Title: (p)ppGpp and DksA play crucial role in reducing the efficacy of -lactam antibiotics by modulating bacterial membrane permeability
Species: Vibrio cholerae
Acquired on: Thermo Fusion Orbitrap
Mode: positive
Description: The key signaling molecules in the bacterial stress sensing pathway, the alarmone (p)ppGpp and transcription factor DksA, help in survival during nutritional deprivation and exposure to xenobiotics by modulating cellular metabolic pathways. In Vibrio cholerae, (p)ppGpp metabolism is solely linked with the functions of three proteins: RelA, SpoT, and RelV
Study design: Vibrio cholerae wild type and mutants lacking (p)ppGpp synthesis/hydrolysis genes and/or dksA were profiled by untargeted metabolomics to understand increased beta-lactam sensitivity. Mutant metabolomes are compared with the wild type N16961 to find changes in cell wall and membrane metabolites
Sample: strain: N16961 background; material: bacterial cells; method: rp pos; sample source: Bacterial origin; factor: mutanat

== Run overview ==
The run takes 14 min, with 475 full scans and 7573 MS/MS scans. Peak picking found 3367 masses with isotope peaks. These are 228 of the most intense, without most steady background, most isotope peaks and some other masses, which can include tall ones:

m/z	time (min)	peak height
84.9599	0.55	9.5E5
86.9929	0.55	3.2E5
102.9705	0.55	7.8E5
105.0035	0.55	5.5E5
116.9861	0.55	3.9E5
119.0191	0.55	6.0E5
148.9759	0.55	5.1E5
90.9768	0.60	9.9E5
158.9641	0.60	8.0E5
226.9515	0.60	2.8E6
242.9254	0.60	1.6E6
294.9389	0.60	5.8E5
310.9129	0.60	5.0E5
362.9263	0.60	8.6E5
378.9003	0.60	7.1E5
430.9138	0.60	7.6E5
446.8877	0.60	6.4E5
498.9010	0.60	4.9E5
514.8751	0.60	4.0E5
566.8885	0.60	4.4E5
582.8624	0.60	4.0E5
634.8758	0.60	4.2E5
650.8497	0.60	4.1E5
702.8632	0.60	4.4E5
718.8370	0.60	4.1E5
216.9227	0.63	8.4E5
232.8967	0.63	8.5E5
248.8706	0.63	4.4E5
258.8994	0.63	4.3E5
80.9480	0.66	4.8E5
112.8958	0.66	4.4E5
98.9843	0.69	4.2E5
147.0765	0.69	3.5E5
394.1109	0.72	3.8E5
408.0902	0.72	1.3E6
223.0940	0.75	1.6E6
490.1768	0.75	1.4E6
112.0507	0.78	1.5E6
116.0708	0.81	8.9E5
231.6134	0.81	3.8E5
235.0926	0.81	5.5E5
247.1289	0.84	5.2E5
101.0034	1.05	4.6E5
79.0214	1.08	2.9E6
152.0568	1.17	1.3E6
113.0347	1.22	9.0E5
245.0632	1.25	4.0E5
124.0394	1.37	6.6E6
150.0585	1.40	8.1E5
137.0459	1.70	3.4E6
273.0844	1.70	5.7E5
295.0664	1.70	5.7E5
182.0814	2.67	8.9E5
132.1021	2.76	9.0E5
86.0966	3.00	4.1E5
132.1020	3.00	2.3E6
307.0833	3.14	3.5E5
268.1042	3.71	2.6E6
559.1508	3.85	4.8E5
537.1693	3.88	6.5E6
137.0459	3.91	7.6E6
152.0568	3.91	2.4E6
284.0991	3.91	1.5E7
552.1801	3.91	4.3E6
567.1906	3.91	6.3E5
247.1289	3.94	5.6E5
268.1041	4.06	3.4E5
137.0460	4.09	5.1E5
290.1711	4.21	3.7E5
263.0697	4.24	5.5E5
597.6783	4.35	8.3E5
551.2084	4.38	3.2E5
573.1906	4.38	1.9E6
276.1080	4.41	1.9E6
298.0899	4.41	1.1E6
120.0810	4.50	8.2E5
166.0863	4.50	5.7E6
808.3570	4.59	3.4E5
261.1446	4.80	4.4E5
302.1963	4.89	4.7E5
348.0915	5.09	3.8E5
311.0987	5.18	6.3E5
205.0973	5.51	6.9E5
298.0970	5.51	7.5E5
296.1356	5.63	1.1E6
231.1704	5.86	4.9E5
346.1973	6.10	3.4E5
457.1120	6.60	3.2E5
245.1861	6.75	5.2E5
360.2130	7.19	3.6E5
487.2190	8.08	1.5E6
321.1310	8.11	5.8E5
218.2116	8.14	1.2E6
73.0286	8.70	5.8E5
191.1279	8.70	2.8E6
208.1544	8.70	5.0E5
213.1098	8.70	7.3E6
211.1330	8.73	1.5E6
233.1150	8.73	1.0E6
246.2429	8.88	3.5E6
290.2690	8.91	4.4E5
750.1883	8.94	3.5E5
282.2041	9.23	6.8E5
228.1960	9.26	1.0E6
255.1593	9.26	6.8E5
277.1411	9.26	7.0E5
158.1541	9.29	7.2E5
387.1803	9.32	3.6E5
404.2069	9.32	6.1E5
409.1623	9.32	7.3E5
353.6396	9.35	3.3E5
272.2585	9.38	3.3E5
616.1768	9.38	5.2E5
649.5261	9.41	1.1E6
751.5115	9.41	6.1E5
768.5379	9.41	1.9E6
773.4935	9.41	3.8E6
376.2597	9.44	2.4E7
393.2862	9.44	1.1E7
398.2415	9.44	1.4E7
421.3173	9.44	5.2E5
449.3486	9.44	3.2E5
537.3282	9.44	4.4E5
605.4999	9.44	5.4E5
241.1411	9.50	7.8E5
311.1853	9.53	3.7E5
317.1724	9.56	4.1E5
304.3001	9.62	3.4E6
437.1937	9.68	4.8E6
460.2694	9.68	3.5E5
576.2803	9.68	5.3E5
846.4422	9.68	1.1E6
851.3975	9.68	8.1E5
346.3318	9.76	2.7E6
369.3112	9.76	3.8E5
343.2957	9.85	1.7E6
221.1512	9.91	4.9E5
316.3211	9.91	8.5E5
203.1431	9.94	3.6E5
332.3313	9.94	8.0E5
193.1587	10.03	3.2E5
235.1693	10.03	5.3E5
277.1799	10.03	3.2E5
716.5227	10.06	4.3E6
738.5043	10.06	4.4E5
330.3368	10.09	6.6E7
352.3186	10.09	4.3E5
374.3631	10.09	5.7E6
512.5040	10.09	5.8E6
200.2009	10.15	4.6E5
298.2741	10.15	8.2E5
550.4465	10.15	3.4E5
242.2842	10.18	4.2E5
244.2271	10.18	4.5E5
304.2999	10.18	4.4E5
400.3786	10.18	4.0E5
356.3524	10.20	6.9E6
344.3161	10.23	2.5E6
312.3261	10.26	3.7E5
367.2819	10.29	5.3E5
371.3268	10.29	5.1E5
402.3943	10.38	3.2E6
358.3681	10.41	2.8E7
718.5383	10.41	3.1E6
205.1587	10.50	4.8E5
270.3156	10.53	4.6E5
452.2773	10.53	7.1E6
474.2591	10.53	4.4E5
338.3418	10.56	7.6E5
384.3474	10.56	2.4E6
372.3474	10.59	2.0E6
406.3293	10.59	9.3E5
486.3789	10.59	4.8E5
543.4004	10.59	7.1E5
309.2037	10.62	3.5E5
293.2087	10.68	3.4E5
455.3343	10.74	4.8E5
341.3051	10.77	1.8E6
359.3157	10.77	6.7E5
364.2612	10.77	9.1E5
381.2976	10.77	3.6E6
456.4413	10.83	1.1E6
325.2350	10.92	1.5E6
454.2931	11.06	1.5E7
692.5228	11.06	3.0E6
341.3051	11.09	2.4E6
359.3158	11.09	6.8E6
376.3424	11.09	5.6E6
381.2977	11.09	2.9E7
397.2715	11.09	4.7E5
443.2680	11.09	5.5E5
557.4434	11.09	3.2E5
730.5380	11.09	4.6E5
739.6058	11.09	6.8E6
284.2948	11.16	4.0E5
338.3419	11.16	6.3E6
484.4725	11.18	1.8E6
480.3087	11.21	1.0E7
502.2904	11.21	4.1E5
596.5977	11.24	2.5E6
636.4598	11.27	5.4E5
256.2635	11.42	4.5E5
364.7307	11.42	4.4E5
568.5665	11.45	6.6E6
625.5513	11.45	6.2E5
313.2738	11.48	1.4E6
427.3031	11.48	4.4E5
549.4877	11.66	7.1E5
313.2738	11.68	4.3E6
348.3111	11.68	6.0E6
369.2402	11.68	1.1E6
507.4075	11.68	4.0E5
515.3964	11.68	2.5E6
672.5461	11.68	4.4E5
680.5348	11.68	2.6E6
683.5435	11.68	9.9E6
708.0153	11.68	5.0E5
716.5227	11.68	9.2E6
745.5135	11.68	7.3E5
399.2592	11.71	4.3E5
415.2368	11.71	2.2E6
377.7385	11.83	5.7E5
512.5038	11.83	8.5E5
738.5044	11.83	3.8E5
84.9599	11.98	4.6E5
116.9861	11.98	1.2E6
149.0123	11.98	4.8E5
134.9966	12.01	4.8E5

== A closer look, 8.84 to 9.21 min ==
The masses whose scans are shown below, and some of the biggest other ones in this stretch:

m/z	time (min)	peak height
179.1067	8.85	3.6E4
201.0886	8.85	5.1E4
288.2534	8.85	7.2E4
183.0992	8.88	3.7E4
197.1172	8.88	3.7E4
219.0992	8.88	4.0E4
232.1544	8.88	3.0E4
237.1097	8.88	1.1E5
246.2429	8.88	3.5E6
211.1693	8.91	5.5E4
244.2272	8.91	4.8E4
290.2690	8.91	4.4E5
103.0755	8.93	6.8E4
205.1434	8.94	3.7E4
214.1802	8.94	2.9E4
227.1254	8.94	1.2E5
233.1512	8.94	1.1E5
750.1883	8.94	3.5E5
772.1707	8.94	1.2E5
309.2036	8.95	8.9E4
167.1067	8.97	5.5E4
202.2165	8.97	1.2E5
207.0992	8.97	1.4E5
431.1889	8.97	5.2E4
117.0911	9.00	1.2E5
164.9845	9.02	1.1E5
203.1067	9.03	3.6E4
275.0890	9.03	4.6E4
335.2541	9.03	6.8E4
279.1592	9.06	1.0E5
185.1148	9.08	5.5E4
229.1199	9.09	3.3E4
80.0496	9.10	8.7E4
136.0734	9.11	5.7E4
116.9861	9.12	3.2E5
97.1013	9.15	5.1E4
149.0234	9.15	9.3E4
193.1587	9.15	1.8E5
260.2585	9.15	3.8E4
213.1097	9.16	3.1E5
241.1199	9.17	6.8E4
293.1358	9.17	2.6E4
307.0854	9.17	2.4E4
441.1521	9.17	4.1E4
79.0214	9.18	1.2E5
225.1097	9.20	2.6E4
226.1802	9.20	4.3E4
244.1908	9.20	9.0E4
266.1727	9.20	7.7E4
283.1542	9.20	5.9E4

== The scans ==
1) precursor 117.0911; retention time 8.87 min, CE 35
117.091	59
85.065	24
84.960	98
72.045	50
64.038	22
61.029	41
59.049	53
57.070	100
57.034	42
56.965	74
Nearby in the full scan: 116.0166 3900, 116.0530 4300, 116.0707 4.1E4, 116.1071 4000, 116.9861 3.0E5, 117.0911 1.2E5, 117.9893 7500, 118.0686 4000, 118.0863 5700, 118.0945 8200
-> The ion is C6H13O2+.
Peak assignments:
117.091 C6H13O2+ precursor
85.065 C5H9O+ loss of CH4O
61.029 C2H5O2+ loss of C4H8
59.049 C3H7O+ loss of C3H6O
57.070 C4H9+ loss of C2H4O2
57.034 C3H5O+ loss of C3H8O

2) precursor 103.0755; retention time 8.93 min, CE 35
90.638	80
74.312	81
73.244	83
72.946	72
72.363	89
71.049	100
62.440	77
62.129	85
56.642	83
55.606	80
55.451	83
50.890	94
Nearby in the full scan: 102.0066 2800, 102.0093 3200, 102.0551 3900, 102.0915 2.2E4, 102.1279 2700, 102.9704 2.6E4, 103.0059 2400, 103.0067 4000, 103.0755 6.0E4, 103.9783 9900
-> The ion is C5H11O2+. This scan alone may not settle the call. Much of the strong signal is not assigned to this ion.

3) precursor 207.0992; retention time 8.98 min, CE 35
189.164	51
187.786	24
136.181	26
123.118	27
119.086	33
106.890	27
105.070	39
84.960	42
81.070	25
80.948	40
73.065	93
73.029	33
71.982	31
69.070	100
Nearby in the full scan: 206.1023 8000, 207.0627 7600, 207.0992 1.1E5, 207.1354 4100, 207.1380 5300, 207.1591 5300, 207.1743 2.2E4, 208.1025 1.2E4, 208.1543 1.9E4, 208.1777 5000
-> The ion is C10H16NaO3+. Another ion of the same compound would help confirm this.
Peak assignments:
123.118 C9H15+ loss of CHNaO3
119.086 C9H11+
105.070 C8H9+
81.070 C6H9+ loss of C4H7NaO3
73.065 C4H9O+ loss of C6H7NaO2
73.029 C3H5O2+ loss of C7H11NaO
69.070 C5H9+ loss of C5H7NaO3

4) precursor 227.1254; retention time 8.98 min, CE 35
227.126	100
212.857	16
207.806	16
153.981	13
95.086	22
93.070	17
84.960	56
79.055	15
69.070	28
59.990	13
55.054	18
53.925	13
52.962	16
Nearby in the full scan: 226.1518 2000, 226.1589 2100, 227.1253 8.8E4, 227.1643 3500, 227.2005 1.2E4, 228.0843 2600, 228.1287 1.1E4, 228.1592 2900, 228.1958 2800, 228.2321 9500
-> By mass alone: 69.070 C5H9+, 55.054 C4H7+.

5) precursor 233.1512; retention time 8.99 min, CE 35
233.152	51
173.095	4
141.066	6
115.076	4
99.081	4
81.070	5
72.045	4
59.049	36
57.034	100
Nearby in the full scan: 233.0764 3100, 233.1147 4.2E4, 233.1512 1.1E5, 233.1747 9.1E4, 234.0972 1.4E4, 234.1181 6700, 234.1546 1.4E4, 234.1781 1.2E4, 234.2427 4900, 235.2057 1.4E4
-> C13H22NaO2+; most likely C13H22O2 as [M+Na]+. No structure assigned. Another ion of the same compound would help confirm this. The spectrum may be mixed.
Peak assignments:
233.152 C13H22NaO2+ precursor
173.095 C10H14NaO+ loss of C3H8O
115.076 C6H11O2+ loss of C7H11Na
99.081 C6H11O+ loss of C7H11NaO
81.070 C6H9+ loss of C7H13NaO2
59.049 C3H7O+ loss of C10H15NaO
57.034 C3H5O+ loss of C10H17NaO

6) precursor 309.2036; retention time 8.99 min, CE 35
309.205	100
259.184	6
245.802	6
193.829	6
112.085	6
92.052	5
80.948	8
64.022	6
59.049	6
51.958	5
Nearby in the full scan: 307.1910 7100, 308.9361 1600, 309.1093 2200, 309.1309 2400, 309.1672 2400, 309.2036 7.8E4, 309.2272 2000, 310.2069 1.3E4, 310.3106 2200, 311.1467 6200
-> Best ion formula, uncertain: C16H30NaO4+. This scan alone may not settle the call.

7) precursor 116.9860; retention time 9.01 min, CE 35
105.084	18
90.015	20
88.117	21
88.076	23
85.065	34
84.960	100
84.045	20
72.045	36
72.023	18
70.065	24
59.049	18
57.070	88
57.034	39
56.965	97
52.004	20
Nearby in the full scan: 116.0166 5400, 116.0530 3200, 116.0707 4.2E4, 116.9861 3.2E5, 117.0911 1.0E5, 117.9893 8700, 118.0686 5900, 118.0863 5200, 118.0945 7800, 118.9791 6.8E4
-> Likely inorganic or metal-containing ion. This scan alone may not settle the call.

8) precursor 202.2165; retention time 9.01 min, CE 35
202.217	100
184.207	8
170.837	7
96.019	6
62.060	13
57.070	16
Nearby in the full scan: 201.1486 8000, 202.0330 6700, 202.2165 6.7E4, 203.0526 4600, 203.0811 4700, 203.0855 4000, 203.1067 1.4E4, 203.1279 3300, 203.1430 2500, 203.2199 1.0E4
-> The ion is C12H28NO+.
Peak assignments:
202.217 C12H28NO+ precursor
184.207 C12H26N+ loss of H2O
62.060 C2H8NO+ loss of C10H20
57.070 C4H9+ loss of C8H19NO
Structure candidates for C12H27NO [M+H]+, most likely first:
2-(8-methylnonylamino)ethanol, CC(C)CCCCCCCNCCO: 0.12
2-(8-methylnonoxy)ethanamine, CC(C)CCCCCCCOCCN: 0.04
other: 0.84

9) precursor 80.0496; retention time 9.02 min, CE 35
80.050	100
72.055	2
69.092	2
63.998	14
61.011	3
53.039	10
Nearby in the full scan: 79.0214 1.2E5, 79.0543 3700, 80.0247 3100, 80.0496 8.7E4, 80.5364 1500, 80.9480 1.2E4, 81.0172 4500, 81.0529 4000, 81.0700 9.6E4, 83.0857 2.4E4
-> Best ion formula, uncertain: C5H6N+.

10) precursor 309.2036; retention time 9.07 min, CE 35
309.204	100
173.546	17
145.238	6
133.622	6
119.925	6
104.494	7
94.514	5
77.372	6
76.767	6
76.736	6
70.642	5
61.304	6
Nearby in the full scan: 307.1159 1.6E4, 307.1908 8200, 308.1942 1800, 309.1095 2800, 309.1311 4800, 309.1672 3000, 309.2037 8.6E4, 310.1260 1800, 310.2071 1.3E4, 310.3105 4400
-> Best ion formula, uncertain: C16H30NaO4+. This scan alone may not settle the call.

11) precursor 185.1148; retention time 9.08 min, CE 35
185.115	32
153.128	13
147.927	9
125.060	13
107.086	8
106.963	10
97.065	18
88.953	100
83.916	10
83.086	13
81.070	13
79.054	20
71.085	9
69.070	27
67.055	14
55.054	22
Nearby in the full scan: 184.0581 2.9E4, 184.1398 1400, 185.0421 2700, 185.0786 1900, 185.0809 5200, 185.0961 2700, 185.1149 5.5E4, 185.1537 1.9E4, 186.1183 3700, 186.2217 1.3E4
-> Best ion formula, uncertain: C8H18NaO3+.

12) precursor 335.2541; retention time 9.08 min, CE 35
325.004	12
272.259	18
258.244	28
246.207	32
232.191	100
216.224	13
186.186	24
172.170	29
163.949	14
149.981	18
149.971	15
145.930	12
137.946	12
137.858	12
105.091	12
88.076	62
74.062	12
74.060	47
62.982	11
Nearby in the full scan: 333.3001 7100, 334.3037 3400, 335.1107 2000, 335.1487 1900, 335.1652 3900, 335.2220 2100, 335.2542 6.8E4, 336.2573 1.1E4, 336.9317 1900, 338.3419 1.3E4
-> By mass alone: 172.170 C10H22NO+, 105.091 C5H13O2+, 88.076 C4H10NO+, 74.060 C3H8NO+. Candidate ion formulas, none certain: C16H35N2O5+ 0.40.

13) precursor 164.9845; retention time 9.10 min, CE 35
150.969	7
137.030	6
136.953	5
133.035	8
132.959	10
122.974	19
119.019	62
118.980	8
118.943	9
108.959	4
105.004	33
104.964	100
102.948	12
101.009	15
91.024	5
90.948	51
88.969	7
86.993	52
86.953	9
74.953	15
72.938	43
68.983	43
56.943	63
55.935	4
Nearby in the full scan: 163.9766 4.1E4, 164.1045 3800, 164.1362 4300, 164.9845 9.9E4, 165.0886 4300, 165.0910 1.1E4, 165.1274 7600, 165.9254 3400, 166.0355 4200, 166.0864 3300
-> Likely inorganic or metal-containing ion.

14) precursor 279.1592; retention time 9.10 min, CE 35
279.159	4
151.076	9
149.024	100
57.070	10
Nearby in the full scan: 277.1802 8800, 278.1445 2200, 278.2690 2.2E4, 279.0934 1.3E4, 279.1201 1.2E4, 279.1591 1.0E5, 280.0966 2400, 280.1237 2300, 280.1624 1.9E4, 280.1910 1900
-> Likely Dibutyl phthalate, CCCCOC(=O)c1ccccc1C(=O)OCCCC or a close isomer (C16H22O4, [M+H]+).
Peak assignments:
279.159 C16H23O4+ precursor
151.076 C9H11O2+ loss of C7H12O2
149.024 C8H5O3+ loss of C8H18O
57.070 C4H9+

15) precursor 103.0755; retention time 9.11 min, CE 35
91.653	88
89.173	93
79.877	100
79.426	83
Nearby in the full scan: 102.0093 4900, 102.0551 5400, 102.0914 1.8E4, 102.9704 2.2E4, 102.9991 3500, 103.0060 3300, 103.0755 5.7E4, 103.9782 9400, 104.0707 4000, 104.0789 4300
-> Best ion formula, uncertain: C5H11O2+. This scan alone may not settle the call. Much of the strong signal is not assigned to this ion.

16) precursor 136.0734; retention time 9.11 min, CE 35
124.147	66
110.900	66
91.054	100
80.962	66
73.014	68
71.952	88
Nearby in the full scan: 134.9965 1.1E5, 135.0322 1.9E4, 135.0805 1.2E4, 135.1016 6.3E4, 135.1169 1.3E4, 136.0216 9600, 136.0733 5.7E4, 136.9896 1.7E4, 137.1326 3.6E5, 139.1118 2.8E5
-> The ion is C6H11NNaO+. Another ion of the same compound would help confirm this.

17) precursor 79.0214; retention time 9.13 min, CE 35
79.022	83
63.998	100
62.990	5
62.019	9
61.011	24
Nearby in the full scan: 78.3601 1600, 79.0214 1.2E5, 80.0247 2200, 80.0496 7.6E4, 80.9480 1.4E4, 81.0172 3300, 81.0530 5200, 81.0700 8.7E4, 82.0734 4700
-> C2H6OS, seen as [M+H]+; assigned to Dimethyl sulfoxide, C[S+](C)[O-].
Peak assignments:
79.022 C2H7OS+ precursor
62.990 CH3OS+ loss of CH4
61.011 C2H5S+ loss of H2O
Structure candidates for C2H6OS [M+H]+, most likely first:
Dimethyl sulfoxide, C[S+](C)[O-]: 0.91
other: 0.09

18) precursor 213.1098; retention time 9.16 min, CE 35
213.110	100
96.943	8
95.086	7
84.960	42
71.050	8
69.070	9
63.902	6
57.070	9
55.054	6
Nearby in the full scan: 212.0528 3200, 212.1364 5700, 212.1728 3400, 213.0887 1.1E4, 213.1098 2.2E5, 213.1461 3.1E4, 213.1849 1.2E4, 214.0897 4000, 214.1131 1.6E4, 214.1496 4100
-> The ion is C9H18NaO4+. Another ion of the same compound would help confirm this.

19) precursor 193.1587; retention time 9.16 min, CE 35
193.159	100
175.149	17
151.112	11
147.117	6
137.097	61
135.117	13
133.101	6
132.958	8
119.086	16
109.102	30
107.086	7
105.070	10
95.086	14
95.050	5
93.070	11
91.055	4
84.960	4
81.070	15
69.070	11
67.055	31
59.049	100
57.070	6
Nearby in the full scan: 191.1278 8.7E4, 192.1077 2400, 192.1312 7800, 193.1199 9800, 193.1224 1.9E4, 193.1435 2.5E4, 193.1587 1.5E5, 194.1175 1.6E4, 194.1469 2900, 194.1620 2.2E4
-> The ion is C13H21O+. Possibly formed in the source.
Peak assignments:
193.159 C13H21O+ precursor
175.149 C13H19+ loss of H2O
151.112 C10H15O+ loss of C3H6
147.117 C11H15+ loss of C2H6O
137.097 C9H13O+ loss of C4H8
135.117 C10H15+ loss of C3H6O
133.101 C10H13+ loss of C3H8O
119.086 C9H11+ loss of C4H10O
109.102 C8H13+ loss of C5H8O
107.086 C8H11+ loss of C5H10O
105.070 C8H9+ loss of C5H12O
95.086 C7H11+ loss of C6H10O
95.050 C6H7O+ loss of C7H14
93.070 C7H9+ loss of C6H12O
91.055 C7H7+ loss of C6H14O
81.070 C6H9+ loss of C7H12O
69.070 C5H9+ loss of C8H12O
67.055 C5H7+ loss of C8H14O
59.049 C3H7O+ loss of C10H14
57.070 C4H9+ loss of C9H12O

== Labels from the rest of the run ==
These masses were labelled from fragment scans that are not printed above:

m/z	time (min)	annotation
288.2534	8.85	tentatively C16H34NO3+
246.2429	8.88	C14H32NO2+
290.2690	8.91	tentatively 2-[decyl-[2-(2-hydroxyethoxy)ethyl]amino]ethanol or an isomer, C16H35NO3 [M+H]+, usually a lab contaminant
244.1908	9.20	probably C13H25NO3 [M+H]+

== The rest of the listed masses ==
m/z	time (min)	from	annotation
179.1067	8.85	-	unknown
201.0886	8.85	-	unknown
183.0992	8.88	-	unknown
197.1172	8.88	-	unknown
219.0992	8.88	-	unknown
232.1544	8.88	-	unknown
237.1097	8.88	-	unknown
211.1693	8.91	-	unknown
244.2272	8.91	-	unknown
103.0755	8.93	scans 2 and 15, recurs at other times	probably C5H11O2+ (the spectrum may be mixed) (perhaps background, or a peak's tail)
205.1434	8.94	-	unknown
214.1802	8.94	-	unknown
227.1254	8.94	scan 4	unknown
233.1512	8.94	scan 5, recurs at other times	probably C13H22O2 [M+Na]+ (the spectrum may be mixed) (perhaps background, or a peak's tail)
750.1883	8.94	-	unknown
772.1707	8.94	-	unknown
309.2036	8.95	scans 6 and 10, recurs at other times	tentatively C16H30NaO4+ (perhaps background, or a peak's tail)
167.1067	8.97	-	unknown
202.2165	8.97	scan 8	C12H28NO+
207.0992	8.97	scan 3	probably C10H16NaO3+
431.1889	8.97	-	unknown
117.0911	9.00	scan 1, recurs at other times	C6H13O2+ (perhaps background, or a peak's tail)
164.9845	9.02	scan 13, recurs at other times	probably an inorganic or metal-containing ion (perhaps background, or a peak's tail)
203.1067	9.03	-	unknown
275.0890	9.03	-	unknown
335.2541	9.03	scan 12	unknown
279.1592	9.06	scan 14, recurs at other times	likely Dibutyl phthalate or an isomer, C16H22O4 [M+H]+, usually a lab contaminant (perhaps background, or a peak's tail)
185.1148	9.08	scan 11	tentatively C8H18NaO3+
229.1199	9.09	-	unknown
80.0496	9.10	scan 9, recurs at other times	tentatively C5H6N+ (perhaps background, or a peak's tail)
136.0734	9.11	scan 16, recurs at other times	probably C6H11NNaO+ (perhaps background, or a peak's tail)
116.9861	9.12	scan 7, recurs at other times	probably an inorganic or metal-containing ion (perhaps background, or a peak's tail)
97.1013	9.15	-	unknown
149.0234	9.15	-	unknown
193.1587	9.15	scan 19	C13H21O+
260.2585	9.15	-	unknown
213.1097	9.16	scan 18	probably C9H18NaO4+
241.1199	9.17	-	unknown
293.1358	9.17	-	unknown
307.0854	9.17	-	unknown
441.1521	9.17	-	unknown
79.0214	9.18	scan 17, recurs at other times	Dimethyl sulfoxide, C2H6OS [M+H]+, usually a lab contaminant (perhaps background, or a peak's tail)
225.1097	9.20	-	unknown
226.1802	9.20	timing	probably [M+H-H2O]+ of the molecule that gives 244.1908 (C13H25NO3)
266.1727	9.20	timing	probably [M+Na]+ of the molecule that gives 244.1908 (C13H25NO3)
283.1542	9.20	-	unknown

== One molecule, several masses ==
- At 9.20 min, 3 masses probably come from one molecule, C13H25NO3: 244.1908 [M+H]+, 266.1727 [M+Na]+ and 226.1802 [M+H-H2O]+.